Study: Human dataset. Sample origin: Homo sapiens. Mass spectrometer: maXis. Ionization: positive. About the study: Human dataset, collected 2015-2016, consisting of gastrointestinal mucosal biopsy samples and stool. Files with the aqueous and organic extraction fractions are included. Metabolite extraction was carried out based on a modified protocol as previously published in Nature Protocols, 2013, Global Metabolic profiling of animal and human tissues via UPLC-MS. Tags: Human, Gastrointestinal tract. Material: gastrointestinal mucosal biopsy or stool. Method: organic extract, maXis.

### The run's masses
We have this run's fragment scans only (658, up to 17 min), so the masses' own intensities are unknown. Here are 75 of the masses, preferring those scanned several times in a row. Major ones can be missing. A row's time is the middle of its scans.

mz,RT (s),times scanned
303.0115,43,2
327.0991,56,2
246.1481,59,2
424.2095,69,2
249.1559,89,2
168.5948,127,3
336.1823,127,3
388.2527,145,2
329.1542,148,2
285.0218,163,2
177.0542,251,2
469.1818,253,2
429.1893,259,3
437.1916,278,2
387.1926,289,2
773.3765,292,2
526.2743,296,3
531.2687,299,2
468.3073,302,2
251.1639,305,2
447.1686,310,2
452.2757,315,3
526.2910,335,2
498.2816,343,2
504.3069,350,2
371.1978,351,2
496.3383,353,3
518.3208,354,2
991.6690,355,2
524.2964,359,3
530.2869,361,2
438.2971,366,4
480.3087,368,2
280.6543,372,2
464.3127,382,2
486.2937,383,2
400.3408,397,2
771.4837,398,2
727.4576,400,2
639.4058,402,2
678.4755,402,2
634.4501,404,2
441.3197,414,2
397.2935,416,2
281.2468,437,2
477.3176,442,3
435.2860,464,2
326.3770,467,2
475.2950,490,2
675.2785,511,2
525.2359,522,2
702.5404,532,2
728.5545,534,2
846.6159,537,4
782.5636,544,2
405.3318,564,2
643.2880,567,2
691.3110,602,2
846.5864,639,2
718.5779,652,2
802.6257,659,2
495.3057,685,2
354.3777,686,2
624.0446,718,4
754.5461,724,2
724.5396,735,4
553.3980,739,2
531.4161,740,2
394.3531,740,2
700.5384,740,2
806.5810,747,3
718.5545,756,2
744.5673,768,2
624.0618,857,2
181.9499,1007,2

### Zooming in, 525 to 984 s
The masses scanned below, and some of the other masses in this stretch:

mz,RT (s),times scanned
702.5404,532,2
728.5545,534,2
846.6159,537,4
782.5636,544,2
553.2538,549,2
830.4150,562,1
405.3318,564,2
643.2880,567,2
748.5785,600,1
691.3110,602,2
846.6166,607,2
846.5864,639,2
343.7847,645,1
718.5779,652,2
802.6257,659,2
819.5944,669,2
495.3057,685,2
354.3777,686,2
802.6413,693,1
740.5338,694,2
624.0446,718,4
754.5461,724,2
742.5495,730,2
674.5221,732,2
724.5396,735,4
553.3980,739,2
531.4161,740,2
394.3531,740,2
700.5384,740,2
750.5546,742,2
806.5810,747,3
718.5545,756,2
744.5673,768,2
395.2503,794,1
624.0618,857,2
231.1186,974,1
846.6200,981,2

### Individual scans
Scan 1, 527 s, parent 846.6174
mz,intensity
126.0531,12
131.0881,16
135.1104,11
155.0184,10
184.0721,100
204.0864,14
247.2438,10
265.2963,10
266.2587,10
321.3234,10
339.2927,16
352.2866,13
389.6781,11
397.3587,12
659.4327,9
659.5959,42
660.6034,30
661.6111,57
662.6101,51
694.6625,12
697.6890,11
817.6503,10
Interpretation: [M+H]+ of PS 40:1, C46H88NO10P (rule-based lipid annotation).

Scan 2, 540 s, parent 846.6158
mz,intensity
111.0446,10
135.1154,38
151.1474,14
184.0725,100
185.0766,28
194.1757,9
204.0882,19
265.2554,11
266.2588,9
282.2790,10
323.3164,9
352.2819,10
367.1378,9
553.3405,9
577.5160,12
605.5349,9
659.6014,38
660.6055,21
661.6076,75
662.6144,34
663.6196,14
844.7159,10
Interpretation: Assigned product ions: 662.6144 C39H85NO4P+, 660.6055 C39H83NO4P+, 135.1154 C10H15+. PS 40:1, C46H88NO10P, [M+H]+; phosphatidylserine by its class-specific fragments.

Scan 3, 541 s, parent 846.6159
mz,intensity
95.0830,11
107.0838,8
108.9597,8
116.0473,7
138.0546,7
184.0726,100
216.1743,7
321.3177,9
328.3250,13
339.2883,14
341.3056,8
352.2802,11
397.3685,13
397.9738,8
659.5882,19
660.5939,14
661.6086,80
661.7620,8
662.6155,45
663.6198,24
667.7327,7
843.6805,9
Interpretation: Peaks explained: 662.6155 C39H85NO4P+, 661.6086 C43H81O4+. Level 3: PS 40:1 | C46H88NO10P | [M+H]+.

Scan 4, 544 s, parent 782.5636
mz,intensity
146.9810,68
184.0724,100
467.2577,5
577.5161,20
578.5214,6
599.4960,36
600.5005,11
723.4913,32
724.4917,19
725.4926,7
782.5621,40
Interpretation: Fragment formulas: 724.4917 C38H72NNaO8P+, 723.4913 C39H73NaO8P+, 146.9810 C2H5NaO4P+. Ion formula C42H82NNaO8P+; adduct and structure open. Likely class: Glycerophospholipids.

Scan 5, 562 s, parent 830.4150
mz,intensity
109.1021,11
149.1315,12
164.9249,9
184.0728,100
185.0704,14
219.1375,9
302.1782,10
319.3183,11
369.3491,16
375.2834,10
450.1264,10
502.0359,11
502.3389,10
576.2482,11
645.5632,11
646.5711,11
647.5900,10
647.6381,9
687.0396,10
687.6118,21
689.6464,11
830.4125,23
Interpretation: Small ions: 109.1021 C8H13+.

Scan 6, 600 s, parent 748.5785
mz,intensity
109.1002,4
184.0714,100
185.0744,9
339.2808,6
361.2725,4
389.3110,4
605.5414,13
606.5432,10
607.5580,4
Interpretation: Assigned ions: 606.5432 C38H72NO4+, 361.2725 C23H37O3+, 109.1002 C8H13+. Ion formula probably C41H83NO8P+.

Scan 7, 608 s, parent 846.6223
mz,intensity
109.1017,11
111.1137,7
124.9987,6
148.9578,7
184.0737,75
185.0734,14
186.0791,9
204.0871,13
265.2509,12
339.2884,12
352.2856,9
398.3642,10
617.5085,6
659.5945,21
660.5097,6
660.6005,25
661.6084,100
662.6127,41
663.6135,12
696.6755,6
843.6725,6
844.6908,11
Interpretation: Fragments: 660.6005 C39H83NO4P+, 659.5945 C43H79O4+, 339.2884 C21H39O3+, 204.0871 C8H14NO5+. Fragments are those of a phosphatidylserine. Mass fits PS 40:1, C46H88NO10P, as [M+H]+.

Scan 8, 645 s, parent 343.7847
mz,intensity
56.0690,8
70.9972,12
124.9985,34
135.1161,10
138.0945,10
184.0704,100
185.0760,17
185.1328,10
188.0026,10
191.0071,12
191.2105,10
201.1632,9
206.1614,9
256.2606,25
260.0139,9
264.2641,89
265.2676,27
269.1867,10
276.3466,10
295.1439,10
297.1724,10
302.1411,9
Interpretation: Small ions: 135.1161 C10H15+.

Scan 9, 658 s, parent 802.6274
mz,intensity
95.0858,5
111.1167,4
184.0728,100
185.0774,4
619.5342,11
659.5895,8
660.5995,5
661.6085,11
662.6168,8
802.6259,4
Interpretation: Peaks explained: 662.6168 C39H85NO4P+, 660.5995 C39H83NO4P+. Ion formula C45H89NO8P+; adduct and structure open. Likely class: Glycerophospholipids.

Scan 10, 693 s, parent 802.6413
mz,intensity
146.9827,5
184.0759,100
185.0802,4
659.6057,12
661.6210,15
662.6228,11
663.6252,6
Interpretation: Ion formula probably C44H89N3O7P+.

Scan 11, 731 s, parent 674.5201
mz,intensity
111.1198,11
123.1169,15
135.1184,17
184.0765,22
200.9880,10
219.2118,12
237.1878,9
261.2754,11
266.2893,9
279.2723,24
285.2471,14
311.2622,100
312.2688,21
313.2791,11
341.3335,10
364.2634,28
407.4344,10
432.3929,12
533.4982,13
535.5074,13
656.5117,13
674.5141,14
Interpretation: Losses from the precursor: H2O to 656.5117, C2H8NO4P to 533.4982. Small ions: 123.1169 C9H15+.

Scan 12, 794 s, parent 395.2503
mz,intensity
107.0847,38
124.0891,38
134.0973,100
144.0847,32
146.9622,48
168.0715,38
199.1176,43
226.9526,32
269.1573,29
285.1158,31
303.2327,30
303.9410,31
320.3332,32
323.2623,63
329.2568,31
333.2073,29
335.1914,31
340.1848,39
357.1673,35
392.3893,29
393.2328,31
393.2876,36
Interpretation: Small ions: 134.0973 C9H12N+.

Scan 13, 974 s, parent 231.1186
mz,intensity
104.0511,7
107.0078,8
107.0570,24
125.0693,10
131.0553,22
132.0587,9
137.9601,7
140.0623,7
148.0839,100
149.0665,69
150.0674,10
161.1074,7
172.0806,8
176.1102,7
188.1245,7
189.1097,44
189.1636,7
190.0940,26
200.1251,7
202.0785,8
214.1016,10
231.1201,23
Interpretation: Unknown.

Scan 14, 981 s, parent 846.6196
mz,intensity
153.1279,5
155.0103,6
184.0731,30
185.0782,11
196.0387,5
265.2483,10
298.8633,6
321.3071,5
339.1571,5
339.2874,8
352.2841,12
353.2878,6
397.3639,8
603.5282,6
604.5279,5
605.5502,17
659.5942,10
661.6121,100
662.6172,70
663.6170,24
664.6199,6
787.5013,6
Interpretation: Level 3: PS 40:1 | C46H88NO10P | [M+H]+.

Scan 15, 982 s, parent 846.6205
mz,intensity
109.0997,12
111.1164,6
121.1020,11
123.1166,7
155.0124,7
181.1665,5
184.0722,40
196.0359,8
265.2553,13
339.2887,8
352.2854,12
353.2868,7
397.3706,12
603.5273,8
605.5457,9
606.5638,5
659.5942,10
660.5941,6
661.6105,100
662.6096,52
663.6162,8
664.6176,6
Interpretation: Assigned product ions: 662.6096 C42H80NO4+, 661.6105 C43H81O4+, 109.0997 C8H13+. Lipid: PS 40:1 (C46H88NO10P, [M+H]+).

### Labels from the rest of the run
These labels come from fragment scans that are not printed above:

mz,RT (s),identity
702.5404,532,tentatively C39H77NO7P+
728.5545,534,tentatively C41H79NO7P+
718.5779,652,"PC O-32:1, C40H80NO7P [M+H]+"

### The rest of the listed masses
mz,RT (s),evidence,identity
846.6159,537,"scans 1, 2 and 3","PS 40:1, C46H88NO10P [M+H]+"
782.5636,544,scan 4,C42H82NNaO8P+
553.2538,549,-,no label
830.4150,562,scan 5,no label
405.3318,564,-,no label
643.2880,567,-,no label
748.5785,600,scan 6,tentatively C41H83NO8P+
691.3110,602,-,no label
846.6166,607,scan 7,"PS 40:1, C46H88NO10P [M+H]+"
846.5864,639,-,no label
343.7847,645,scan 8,no label
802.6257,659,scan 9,C45H89NO8P+
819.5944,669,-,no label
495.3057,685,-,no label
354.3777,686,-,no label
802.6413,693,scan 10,tentatively C44H89N3O7P+
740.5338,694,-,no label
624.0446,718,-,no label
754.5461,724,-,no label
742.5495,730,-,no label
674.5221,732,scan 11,no label
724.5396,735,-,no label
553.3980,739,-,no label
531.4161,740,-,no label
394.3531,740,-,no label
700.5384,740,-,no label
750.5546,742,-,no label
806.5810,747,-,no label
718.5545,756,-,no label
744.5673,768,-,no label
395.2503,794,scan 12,no label
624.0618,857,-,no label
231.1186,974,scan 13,no label
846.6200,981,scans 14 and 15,"PS 40:1, C46H88NO10P [M+H]+"